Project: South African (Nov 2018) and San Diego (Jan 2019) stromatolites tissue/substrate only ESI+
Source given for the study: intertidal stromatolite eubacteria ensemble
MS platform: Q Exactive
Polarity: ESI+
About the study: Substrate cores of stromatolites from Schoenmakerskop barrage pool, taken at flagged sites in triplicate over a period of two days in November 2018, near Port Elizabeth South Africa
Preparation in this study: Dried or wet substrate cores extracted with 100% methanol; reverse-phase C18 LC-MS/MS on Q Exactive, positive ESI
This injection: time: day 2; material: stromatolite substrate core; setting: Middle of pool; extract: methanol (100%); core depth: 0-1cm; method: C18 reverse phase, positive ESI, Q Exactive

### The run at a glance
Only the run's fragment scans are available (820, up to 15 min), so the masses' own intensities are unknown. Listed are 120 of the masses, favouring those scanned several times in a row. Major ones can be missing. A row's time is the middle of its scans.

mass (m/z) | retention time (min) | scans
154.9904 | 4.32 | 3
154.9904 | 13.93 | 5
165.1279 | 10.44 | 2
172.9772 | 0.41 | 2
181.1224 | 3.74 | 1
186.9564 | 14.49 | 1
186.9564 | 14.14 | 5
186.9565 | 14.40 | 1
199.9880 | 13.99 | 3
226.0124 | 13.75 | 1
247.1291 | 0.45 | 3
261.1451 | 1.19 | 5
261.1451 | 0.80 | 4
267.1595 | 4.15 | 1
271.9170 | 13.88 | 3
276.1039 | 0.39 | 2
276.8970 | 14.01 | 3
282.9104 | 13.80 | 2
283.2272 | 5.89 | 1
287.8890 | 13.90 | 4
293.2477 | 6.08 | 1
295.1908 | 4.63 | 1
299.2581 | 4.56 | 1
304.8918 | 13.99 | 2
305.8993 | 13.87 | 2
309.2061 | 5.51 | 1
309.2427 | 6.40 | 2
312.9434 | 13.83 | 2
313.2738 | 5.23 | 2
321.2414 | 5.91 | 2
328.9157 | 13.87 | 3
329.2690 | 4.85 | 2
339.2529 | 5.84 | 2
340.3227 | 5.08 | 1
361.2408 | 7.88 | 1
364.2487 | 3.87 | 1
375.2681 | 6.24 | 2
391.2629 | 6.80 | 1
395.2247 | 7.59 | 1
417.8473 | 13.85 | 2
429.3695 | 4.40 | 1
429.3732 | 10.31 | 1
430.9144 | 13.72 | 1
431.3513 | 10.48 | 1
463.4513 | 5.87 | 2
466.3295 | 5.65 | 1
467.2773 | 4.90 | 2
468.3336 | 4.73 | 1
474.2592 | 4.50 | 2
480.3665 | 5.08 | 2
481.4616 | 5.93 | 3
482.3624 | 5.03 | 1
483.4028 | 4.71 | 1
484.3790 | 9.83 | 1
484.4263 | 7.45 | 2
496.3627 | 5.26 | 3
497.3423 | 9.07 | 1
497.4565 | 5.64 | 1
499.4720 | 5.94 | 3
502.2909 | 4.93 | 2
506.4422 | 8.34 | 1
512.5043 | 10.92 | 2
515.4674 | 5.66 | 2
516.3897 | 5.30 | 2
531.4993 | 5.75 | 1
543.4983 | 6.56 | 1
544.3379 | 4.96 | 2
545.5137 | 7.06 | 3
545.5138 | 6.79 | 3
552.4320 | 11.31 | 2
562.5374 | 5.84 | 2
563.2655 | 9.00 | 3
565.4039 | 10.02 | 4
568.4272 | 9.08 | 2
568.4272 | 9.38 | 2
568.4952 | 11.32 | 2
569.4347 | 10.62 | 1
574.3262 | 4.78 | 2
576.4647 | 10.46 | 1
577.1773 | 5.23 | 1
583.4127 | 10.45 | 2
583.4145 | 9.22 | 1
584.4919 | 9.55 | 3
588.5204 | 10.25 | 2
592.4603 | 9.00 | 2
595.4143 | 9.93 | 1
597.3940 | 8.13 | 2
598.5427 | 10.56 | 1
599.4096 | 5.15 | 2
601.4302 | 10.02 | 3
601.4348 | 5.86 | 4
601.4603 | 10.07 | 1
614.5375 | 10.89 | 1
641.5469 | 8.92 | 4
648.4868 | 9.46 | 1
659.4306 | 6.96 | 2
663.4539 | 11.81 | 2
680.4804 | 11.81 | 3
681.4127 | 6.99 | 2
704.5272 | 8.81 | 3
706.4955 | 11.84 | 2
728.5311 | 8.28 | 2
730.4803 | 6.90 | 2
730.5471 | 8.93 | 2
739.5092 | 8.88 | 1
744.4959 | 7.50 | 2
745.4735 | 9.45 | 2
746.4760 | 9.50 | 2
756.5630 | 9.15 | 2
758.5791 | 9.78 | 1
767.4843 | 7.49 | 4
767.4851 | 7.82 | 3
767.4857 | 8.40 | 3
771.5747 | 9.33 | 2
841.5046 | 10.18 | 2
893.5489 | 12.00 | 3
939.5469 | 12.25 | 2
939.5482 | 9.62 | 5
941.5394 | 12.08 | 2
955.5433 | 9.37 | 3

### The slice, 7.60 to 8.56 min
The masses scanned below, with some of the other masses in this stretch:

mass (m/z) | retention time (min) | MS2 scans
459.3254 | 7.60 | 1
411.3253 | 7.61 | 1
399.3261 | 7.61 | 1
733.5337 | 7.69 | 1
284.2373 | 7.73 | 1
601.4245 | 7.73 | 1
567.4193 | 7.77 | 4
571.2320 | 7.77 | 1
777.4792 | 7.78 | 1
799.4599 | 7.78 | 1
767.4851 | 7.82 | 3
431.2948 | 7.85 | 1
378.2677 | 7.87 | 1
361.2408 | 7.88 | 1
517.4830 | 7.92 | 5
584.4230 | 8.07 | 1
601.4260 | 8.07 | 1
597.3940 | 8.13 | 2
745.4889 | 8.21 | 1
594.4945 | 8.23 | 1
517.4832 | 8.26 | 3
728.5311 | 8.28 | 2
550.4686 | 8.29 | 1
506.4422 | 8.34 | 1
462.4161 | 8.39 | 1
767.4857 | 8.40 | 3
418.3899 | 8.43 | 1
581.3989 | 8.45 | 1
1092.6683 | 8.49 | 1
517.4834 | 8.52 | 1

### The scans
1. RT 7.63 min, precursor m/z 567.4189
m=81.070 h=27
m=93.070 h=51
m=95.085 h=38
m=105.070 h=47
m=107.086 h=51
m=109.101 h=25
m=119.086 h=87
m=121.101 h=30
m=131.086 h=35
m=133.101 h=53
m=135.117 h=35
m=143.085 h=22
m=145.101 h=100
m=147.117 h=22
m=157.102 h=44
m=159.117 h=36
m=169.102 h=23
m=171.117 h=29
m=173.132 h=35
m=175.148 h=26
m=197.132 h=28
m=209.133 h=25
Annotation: Ion C40H55O2+, likely [M+H]+ of C40H54O2; structure open. Confidence 0.85.
Possible structures for C40H54O2 [M+H]+ (probability): Diatoxanthin, CC(C#CC1=C(C)CC(O)CC1(C)C)=CC=CC(C)=CC=CC=C(C)C=CC=C(C)C=CC1=C(C)CC(O)CC1(C)C 0.11 | other 0.89
Peak assignments: 209.133 C16H17+ | 197.132 C15H17+ | 175.148 C13H19+ | 173.132 C13H17+ | 171.117 C13H15+ | 169.102 C13H13+ | 159.117 C12H15+ | 157.102 C12H13+ | 147.117 C11H15+ | 145.101 C11H13+ | 143.085 C11H11+ | 135.117 C10H15+ | 133.101 C10H13+ | 131.086 C10H11+ | 121.101 C9H13+ | 119.086 C9H11+ | 109.101 C8H13+ | 107.086 C8H11+ | 105.070 C8H9+ | 95.085 C7H11+ | 93.070 C7H9+ | 81.070 C6H9+

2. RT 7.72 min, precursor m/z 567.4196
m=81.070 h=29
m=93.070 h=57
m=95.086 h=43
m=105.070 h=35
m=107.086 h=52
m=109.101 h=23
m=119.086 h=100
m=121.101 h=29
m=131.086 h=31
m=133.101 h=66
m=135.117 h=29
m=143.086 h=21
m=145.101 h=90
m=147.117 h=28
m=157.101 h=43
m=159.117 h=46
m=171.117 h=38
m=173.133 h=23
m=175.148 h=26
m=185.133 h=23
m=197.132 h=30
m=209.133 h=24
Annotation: Ion C40H55O2+, likely [M+H]+ of C40H54O2; structure open. Confidence 0.84.
Possible structures for C40H54O2 [M+H]+ (probability): Diatoxanthin, CC(C#CC1=C(C)CC(O)CC1(C)C)=CC=CC(C)=CC=CC=C(C)C=CC=C(C)C=CC1=C(C)CC(O)CC1(C)C 0.11 | other 0.89
Peak assignments: 209.133 C16H17+ | 197.132 C15H17+ | 185.133 C14H17+ | 175.148 C13H19+ | 173.133 C13H17+ | 171.117 C13H15+ | 159.117 C12H15+ | 157.101 C12H13+ | 147.117 C11H15+ | 145.101 C11H13+ | 143.086 C11H11+ | 135.117 C10H15+ | 133.101 C10H13+ | 131.086 C10H11+ | 121.101 C9H13+ | 119.086 C9H11+ | 109.101 C8H13+ | 107.086 C8H11+ | 105.070 C8H9+ | 95.086 C7H11+ | 93.070 C7H9+ | 81.070 C6H9+

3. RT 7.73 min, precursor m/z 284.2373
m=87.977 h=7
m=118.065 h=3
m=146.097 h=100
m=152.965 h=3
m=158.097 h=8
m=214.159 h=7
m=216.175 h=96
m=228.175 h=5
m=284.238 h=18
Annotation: The ion is C20H30N+. Confidence 0.98.
Peak assignments: 284.238 C20H30N+ precursor | 228.175 C16H22N+ (C4H8 lost) | 216.175 C15H22N+ (C5H8 lost) | 214.159 C15H20N+ (C5H10 lost) | 158.097 C11H12N+ (C9H18 lost) | 146.097 C10H12N+ (C10H18 lost)

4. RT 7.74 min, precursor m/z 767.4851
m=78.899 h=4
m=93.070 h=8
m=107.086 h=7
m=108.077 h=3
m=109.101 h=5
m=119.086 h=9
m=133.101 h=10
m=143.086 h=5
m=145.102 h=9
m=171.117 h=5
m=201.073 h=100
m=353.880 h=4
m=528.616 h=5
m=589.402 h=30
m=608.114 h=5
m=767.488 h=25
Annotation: Ion C47H68NaO7+, likely [M+Na]+ of C47H68O7; structure open. Confidence 0.90.
Peak assignments: 767.488 C47H68NaO7+ precursor | 589.402 C40H54NaO2+ (C7H14O5 lost) | 201.073 C7H14NaO5+ | 171.117 C13H15+ | 145.102 C11H13+ | 143.086 C11H11+ | 133.101 C10H13+ | 119.086 C9H11+ | 109.101 C8H13+ | 107.086 C8H11+ | 93.070 C7H9+

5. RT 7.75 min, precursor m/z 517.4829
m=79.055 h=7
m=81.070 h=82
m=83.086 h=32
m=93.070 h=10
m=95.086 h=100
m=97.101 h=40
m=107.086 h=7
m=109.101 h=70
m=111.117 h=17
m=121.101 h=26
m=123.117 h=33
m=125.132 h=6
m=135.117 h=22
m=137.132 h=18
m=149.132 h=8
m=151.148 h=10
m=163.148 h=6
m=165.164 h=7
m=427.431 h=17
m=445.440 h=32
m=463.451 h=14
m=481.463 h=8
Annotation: Ion C31H65O5+, likely [M+H]+ of C31H64O5; structure open. Confidence 0.97.
Peak assignments: 481.463 C31H61O3+ (2 H2O lost) | 463.451 C31H59O2+ (3 H2O lost) | 445.440 C31H57O+ | 427.431 C31H55+ | 165.164 C12H21+ | 163.148 C12H19+ | 151.148 C11H19+ | 149.132 C11H17+ | 137.132 C10H17+ | 135.117 C10H15+ | 125.132 C9H17+ | 123.117 C9H15+ | 121.101 C9H13+ | 111.117 C8H15+ | 109.101 C8H13+ | 107.086 C8H11+ | 97.101 C7H13+ | 95.086 C7H11+ | 93.070 C7H9+ | 83.086 C6H11+ | 81.070 C6H9+ | 79.055 C6H7+

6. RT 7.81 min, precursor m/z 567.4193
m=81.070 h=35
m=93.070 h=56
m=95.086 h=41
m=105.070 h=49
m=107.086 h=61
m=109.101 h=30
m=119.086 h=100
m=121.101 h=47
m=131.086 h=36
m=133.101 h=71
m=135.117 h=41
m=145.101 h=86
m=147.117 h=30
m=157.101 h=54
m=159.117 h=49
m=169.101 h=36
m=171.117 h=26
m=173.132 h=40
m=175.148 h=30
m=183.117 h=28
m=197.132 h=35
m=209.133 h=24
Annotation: Ion C40H55O2+, likely [M+H]+ of C40H54O2; structure open. Confidence 0.85. Likely class: Prenol lipids.
Possible structures for C40H54O2 [M+H]+ (probability): Diatoxanthin, CC(C#CC1=C(C)CC(O)CC1(C)C)=CC=CC(C)=CC=CC=C(C)C=CC=C(C)C=CC1=C(C)CC(O)CC1(C)C 0.11 | other 0.89
Peak assignments: 209.133 C16H17+ | 197.132 C15H17+ | 183.117 C14H15+ | 175.148 C13H19+ | 173.132 C13H17+ | 171.117 C13H15+ | 169.101 C13H13+ | 159.117 C12H15+ | 157.101 C12H13+ | 147.117 C11H15+ | 145.101 C11H13+ | 135.117 C10H15+ | 133.101 C10H13+ | 131.086 C10H11+ | 121.101 C9H13+ | 119.086 C9H11+ | 109.101 C8H13+ | 107.086 C8H11+ | 105.070 C8H9+ | 95.086 C7H11+ | 93.070 C7H9+ | 81.070 C6H9+

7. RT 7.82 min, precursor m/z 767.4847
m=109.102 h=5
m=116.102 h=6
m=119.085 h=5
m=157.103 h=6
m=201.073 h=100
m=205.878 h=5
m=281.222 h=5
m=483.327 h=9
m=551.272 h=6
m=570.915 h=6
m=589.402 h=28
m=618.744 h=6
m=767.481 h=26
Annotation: Ion C47H68NaO7+, likely [M+Na]+ of C47H68O7; structure open. This scan alone may not settle the call. Confidence 0.79.
Peak assignments: 767.481 C47H68NaO7+ precursor | 589.402 C40H54NaO2+ (C7H14O5 lost) | 483.327 C34H43O2+ | 201.073 C7H14NaO5+ | 119.085 C9H11+ | 109.102 C8H13+

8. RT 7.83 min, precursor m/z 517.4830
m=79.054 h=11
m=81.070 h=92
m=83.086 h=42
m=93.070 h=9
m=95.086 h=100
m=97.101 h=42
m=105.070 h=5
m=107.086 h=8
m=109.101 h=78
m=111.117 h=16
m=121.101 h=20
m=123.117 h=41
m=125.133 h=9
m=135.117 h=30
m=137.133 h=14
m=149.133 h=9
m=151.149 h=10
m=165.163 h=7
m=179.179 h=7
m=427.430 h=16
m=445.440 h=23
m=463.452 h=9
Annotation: Ion C31H65O5+, likely [M+H]+ of C31H64O5; structure open. Confidence 0.97.
Peak assignments: 463.452 C31H59O2+ (3 H2O lost) | 445.440 C31H57O+ | 427.430 C31H55+ | 179.179 C13H23+ | 165.163 C12H21+ | 151.149 C11H19+ | 149.133 C11H17+ | 137.133 C10H17+ | 135.117 C10H15+ | 125.133 C9H17+ | 123.117 C9H15+ | 121.101 C9H13+ | 111.117 C8H15+ | 109.101 C8H13+ | 107.086 C8H11+ | 105.070 C8H9+ | 97.101 C7H13+ | 95.086 C7H11+ | 93.070 C7H9+ | 83.086 C6H11+ | 81.070 C6H9+ | 79.054 C6H7+

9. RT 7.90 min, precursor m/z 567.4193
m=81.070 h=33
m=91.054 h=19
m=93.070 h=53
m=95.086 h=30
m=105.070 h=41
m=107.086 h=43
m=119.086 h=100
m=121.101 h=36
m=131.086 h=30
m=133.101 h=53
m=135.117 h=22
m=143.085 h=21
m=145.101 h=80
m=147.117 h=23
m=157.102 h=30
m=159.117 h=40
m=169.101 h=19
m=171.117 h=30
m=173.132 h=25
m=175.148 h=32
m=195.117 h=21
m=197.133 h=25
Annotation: The ion is C40H55O2+. Confidence 1.00.
Peak assignments: 197.133 C15H17+ | 195.117 C15H15+ | 175.148 C13H19+ | 173.132 C13H17+ | 171.117 C13H15+ | 169.101 C13H13+ | 159.117 C12H15+ | 157.102 C12H13+ | 147.117 C11H15+ | 145.101 C11H13+ | 143.085 C11H11+ | 135.117 C10H15+ | 133.101 C10H13+ | 131.086 C10H11+ | 121.101 C9H13+ | 119.086 C9H11+ | 107.086 C8H11+ | 105.070 C8H9+ | 95.086 C7H11+ | 93.070 C7H9+ | 91.054 C7H7+ | 81.070 C6H9+

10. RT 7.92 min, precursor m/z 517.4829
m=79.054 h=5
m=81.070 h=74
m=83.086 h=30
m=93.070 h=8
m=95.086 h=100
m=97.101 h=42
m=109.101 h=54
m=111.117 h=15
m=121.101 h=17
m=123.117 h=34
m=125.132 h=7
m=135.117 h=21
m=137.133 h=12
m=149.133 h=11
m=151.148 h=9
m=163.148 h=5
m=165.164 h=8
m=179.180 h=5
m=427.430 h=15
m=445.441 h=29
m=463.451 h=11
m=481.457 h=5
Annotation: Ion C31H65O5+, likely [M+H]+ of C31H64O5; structure open. Confidence 0.97. Likely class: Fatty Acyls.
Peak assignments: 463.451 C31H59O2+ (3 H2O lost) | 445.441 C31H57O+ | 427.430 C31H55+ | 179.180 C13H23+ | 165.164 C12H21+ | 163.148 C12H19+ | 151.148 C11H19+ | 149.133 C11H17+ | 137.133 C10H17+ | 135.117 C10H15+ | 125.132 C9H17+ | 123.117 C9H15+ | 121.101 C9H13+ | 111.117 C8H15+ | 109.101 C8H13+ | 97.101 C7H13+ | 95.086 C7H11+ | 93.070 C7H9+ | 83.086 C6H11+ | 81.070 C6H9+ | 79.054 C6H7+

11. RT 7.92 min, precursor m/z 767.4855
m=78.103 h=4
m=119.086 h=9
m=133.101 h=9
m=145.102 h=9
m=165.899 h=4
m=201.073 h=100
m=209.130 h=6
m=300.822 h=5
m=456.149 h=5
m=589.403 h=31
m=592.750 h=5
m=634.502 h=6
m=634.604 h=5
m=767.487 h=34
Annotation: Ion C47H68NaO7+, likely [M+Na]+ of C47H68O7; structure open. This scan alone may not settle the call. Confidence 0.85.
Peak assignments: 767.487 C47H68NaO7+ precursor | 589.403 C40H54NaO2+ (C7H14O5 lost) | 201.073 C7H14NaO5+ | 145.102 C11H13+ | 133.101 C10H13+ | 119.086 C9H11+

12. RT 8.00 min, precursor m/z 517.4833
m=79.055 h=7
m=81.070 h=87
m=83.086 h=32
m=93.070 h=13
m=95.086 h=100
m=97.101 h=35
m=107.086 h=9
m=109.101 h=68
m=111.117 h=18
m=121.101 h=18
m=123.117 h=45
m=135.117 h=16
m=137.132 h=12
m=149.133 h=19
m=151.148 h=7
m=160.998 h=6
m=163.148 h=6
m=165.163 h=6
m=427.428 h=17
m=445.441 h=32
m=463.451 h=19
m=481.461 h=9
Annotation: Ion C31H65O5+, likely [M+H]+ of C31H64O5; structure open. Confidence 0.97.
Peak assignments: 481.461 C31H61O3+ (2 H2O lost) | 463.451 C31H59O2+ (3 H2O lost) | 445.441 C31H57O+ | 165.163 C12H21+ | 163.148 C12H19+ | 151.148 C11H19+ | 149.133 C11H17+ | 137.132 C10H17+ | 135.117 C10H15+ | 123.117 C9H15+ | 121.101 C9H13+ | 111.117 C8H15+ | 109.101 C8H13+ | 107.086 C8H11+ | 97.101 C7H13+ | 95.086 C7H11+ | 93.070 C7H9+ | 83.086 C6H11+ | 81.070 C6H9+ | 79.055 C6H7+

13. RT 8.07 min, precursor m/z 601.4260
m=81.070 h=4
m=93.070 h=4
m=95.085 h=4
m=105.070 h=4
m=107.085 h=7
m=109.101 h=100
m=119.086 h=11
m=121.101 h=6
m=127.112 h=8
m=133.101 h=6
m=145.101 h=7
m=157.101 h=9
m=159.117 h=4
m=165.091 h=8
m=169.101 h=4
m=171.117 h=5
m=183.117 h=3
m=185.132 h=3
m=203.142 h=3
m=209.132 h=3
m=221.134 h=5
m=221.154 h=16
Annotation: The ion is C40H57O4+. Confidence 1.00.
Peak assignments: 221.154 C14H21O2+ | 171.117 C13H15+ | 169.101 C13H13+ | 165.091 C10H13O2+ | 159.117 C12H15+ | 157.101 C12H13+ | 145.101 C11H13+ | 133.101 C10H13+ | 127.112 C8H15O+ | 121.101 C9H13+ | 119.086 C9H11+ | 109.101 C8H13+ | 107.085 C8H11+ | 105.070 C8H9+ | 93.070 C7H9+ | 81.070 C6H9+

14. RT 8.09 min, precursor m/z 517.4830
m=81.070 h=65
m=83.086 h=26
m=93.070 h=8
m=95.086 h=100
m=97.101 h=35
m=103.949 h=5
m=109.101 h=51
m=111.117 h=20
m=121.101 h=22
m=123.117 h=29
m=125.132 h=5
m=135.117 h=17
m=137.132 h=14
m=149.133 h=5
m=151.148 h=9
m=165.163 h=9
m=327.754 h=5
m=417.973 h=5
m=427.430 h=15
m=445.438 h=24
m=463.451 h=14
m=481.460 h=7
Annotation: Ion C31H65O5+, likely [M+H]+ of C31H64O5; structure open. Confidence 0.96. Likely class: Fatty Acyls.
Peak assignments: 481.460 C31H61O3+ (2 H2O lost) | 463.451 C31H59O2+ (3 H2O lost) | 427.430 C31H55+ | 165.163 C12H21+ | 151.148 C11H19+ | 149.133 C11H17+ | 137.132 C10H17+ | 135.117 C10H15+ | 125.132 C9H17+ | 123.117 C9H15+ | 121.101 C9H13+ | 111.117 C8H15+ | 109.101 C8H13+ | 97.101 C7H13+ | 95.086 C7H11+ | 93.070 C7H9+ | 83.086 C6H11+ | 81.070 C6H9+

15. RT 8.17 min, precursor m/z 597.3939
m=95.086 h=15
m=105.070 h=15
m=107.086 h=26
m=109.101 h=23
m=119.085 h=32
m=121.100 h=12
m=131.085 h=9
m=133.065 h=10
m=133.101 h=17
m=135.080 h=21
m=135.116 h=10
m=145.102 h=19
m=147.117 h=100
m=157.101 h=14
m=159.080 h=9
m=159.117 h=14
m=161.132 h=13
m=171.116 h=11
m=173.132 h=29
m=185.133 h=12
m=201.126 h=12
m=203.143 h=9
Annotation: The ion is C40H53O4+. Confidence 1.00. Likely class: Prenol lipids.
Peak assignments: 203.143 C14H19O+ | 185.133 C14H17+ | 173.132 C13H17+ | 171.116 C13H15+ | 161.132 C12H17+ | 159.117 C12H15+ | 159.080 C11H11O+ | 157.101 C12H13+ | 147.117 C11H15+ | 145.102 C11H13+ | 135.116 C10H15+ | 135.080 C9H11O+ | 133.101 C10H13+ | 133.065 C9H9O+ | 131.085 C10H11+ | 121.100 C9H13+ | 119.085 C9H11+ | 109.101 C8H13+ | 107.086 C8H11+ | 105.070 C8H9+ | 95.086 C7H11+

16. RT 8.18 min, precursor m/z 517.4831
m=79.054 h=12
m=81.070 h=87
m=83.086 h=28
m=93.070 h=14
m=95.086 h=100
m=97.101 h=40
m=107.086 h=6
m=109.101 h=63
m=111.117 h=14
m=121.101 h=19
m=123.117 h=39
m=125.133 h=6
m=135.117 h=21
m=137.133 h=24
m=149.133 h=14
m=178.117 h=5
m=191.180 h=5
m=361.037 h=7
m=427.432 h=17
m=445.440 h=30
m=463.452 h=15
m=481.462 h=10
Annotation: Ion C31H65O5+, likely [M+H]+ of C31H64O5; structure open. Confidence 0.97. Likely class: Fatty Acyls.
Peak assignments: 481.462 C31H61O3+ (2 H2O lost) | 463.452 C31H59O2+ (3 H2O lost) | 445.440 C31H57O+ | 427.432 C31H55+ | 191.180 C14H23+ | 149.133 C11H17+ | 137.133 C10H17+ | 135.117 C10H15+ | 125.133 C9H17+ | 123.117 C9H15+ | 121.101 C9H13+ | 111.117 C8H15+ | 109.101 C8H13+ | 107.086 C8H11+ | 97.101 C7H13+ | 95.086 C7H11+ | 93.070 C7H9+ | 83.086 C6H11+ | 81.070 C6H9+ | 79.054 C6H7+

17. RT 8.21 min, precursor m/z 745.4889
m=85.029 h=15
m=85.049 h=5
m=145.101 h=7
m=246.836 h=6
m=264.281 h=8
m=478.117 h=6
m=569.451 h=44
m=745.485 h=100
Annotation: Fragments with one fitting formula: 145.101 C11H13+, 85.029 C4H5O2+.

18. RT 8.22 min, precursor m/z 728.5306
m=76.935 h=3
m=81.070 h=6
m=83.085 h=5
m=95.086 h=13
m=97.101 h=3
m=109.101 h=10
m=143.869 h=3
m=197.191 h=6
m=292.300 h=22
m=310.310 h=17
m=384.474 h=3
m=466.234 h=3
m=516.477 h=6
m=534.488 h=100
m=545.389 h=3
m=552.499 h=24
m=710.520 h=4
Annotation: Tentative composition C40H74NO10+. Confidence 0.64.
Peak assignments: 552.499 C34H66NO4+ (C6H8O6 lost) | 534.488 C34H64NO3+ (C6H10O7 lost) | 516.477 C34H62NO2+ | 310.310 C20H40NO+ | 292.300 C20H38N+ | 197.191 C13H25O+ | 109.101 C8H13+ | 95.086 C7H11+ | 83.085 C6H11+ | 81.070 C6H9+

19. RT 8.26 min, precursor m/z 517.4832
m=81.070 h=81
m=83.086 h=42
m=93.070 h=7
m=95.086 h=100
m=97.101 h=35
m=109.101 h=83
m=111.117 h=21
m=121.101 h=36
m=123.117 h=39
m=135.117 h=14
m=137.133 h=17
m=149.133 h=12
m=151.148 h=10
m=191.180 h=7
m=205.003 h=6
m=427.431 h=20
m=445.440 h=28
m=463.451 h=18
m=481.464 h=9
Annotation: Ion C31H65O5+, likely [M+H]+ of C31H64O5; structure open. Confidence 0.97.
Peak assignments: 481.464 C31H61O3+ (2 H2O lost) | 463.451 C31H59O2+ (3 H2O lost) | 445.440 C31H57O+ | 427.431 C31H55+ | 191.180 C14H23+ | 151.148 C11H19+ | 149.133 C11H17+ | 137.133 C10H17+ | 135.117 C10H15+ | 123.117 C9H15+ | 121.101 C9H13+ | 111.117 C8H15+ | 109.101 C8H13+ | 97.101 C7H13+ | 95.086 C7H11+ | 93.070 C7H9+ | 83.086 C6H11+ | 81.070 C6H9+

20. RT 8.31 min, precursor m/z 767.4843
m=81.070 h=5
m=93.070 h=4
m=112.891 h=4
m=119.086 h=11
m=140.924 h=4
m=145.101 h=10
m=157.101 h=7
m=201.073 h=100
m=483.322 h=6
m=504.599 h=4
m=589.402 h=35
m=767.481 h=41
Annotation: Fragments with one fitting formula: 157.101 C12H13+, 145.101 C11H13+, 119.086 C9H11+.

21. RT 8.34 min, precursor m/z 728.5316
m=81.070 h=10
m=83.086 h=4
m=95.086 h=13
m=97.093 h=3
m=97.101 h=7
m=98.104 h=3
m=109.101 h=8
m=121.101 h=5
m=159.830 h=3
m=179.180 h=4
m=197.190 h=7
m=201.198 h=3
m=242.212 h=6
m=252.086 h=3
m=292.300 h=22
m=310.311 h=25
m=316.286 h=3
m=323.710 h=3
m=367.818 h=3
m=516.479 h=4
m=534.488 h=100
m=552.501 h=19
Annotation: Tentative composition C40H74NO10+. Confidence 0.64.
Peak assignments: 552.501 C34H66NO4+ (C6H8O6 lost) | 534.488 C34H64NO3+ (C6H10O7 lost) | 516.479 C34H62NO2+ | 310.311 C20H40NO+ | 292.300 C20H38N+ | 242.212 C14H28NO2+ | 197.190 C13H25O+ | 121.101 C9H13+ | 109.101 C8H13+ | 97.101 C7H13+ | 95.086 C7H11+ | 81.070 C6H9+

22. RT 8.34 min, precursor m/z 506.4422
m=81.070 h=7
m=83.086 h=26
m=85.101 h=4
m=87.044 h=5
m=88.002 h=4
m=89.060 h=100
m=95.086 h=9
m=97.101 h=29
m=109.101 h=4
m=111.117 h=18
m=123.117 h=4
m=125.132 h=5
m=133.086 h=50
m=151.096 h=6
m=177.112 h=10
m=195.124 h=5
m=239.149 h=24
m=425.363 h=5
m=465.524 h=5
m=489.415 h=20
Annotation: Ion C28H60NO6+, likely [M+NH4]+ of C28H56O6; structure open. Confidence 0.98.
Possible structures for C28H56O6 [M+NH4]+ (probability): CCCCCCCCC=CCCCCCCCCOCCOCCOCCOCCOCCO 0.49 | other 0.51
Peak assignments: 489.415 C28H57O6+ (NH3 lost) | 425.363 C26H49O4+ | 239.149 C10H23O6+ | 151.096 C6H15O4+ | 125.132 C9H17+ | 123.117 C9H15+ | 111.117 C8H15+ | 109.101 C8H13+ | 97.101 C7H13+ | 95.086 C7H11+ | 87.044 C4H7O2+ | 85.101 C6H13+ | 83.086 C6H11+ | 81.070 C6H9+

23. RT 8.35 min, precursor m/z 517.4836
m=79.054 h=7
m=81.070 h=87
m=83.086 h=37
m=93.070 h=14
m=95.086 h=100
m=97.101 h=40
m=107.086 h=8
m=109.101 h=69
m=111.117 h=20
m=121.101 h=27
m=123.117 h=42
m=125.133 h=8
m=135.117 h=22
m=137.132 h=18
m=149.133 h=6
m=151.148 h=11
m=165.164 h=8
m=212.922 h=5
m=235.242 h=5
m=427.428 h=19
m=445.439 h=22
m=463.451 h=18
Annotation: Ion C31H65O5+, likely [M+H]+ of C31H64O5; structure open. Confidence 0.97. Likely class: Fatty Acyls.
Peak assignments: 463.451 C31H59O2+ (3 H2O lost) | 445.439 C31H57O+ | 427.428 C31H55+ | 235.242 C17H31+ | 165.164 C12H21+ | 151.148 C11H19+ | 149.133 C11H17+ | 137.132 C10H17+ | 135.117 C10H15+ | 125.133 C9H17+ | 123.117 C9H15+ | 121.101 C9H13+ | 111.117 C8H15+ | 109.101 C8H13+ | 107.086 C8H11+ | 97.101 C7H13+ | 95.086 C7H11+ | 93.070 C7H9+ | 83.086 C6H11+ | 81.070 C6H9+ | 79.054 C6H7+

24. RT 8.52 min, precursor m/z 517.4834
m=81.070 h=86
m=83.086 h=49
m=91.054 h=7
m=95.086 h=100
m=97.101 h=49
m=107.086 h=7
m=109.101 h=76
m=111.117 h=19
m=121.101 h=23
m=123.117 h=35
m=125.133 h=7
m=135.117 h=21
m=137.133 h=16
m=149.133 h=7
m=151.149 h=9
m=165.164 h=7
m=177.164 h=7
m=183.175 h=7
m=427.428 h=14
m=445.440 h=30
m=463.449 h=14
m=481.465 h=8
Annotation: Ion C31H65O5+, likely [M+H]+ of C31H64O5; structure open. Confidence 0.96.
Peak assignments: 445.440 C31H57O+ | 183.175 C12H23O+ | 177.164 C13H21+ | 165.164 C12H21+ | 151.149 C11H19+ | 149.133 C11H17+ | 137.133 C10H17+ | 135.117 C10H15+ | 125.133 C9H17+ | 123.117 C9H15+ | 121.101 C9H13+ | 111.117 C8H15+ | 109.101 C8H13+ | 107.086 C8H11+ | 97.101 C7H13+ | 95.086 C7H11+ | 91.054 C7H7+ | 83.086 C6H11+ | 81.070 C6H9+

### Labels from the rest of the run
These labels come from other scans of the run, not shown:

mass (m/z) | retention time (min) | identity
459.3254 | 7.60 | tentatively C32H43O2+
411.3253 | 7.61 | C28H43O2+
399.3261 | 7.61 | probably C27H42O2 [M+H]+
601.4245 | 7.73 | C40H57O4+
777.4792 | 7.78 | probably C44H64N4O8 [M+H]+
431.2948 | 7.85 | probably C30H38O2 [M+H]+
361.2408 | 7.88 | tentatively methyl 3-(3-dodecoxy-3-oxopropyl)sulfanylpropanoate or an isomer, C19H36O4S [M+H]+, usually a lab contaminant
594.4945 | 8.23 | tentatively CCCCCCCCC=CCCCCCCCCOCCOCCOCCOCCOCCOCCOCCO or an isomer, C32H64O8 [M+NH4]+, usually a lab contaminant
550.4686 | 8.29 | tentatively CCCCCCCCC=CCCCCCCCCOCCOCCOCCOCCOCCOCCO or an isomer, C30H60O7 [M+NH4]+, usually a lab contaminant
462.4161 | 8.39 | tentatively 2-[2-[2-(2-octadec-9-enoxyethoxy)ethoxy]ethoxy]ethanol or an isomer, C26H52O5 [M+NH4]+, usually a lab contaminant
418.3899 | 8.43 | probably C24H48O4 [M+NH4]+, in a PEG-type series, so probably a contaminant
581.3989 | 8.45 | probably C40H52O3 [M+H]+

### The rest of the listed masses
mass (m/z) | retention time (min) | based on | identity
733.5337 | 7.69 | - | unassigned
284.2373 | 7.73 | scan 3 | C20H30N+
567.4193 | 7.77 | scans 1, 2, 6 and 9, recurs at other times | probably C40H54O2 [M+H]+ (perhaps background, or a peak's tail)
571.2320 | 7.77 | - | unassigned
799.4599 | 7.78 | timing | probably [M+Na]+ of the molecule that gives 777.4792 (C44H64N4O8)
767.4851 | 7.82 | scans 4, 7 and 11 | probably C47H68O7 [M+Na]+
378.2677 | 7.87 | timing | probably [M+NH4]+ of the molecule that gives 361.2408 (C19H36O4S), usually a lab contaminant
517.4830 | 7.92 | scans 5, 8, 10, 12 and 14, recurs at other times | probably C31H64O5 [M+H]+ (perhaps background, or a peak's tail)
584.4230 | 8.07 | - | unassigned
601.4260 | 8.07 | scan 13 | C40H57O4+
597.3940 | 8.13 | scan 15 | C40H53O4+
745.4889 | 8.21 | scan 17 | unassigned
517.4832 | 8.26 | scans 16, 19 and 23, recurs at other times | probably C31H64O5 [M+H]+ (perhaps background, or a peak's tail)
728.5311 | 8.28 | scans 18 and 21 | tentatively C40H74NO10+
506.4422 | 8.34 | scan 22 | probably C28H56O6 [M+NH4]+, in a PEG-type series, so probably a contaminant
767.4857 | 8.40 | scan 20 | unassigned
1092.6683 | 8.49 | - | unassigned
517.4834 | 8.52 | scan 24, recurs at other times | probably C31H64O5 [M+H]+ (perhaps background, or a peak's tail)

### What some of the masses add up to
- At 7.78 min, 2 masses probably come from one molecule, C44H64N4O8: 777.4792 [M+H]+ and 799.4599 [M+Na]+.
- At 7.88 min, 2 masses probably come from one molecule, tentatively methyl 3-(3-dodecoxy-3-oxopropyl)sulfanylpropanoate or an isomer (C19H36O4S), usually a lab contaminant: 361.2408 [M+H]+ and 378.2677 [M+NH4]+.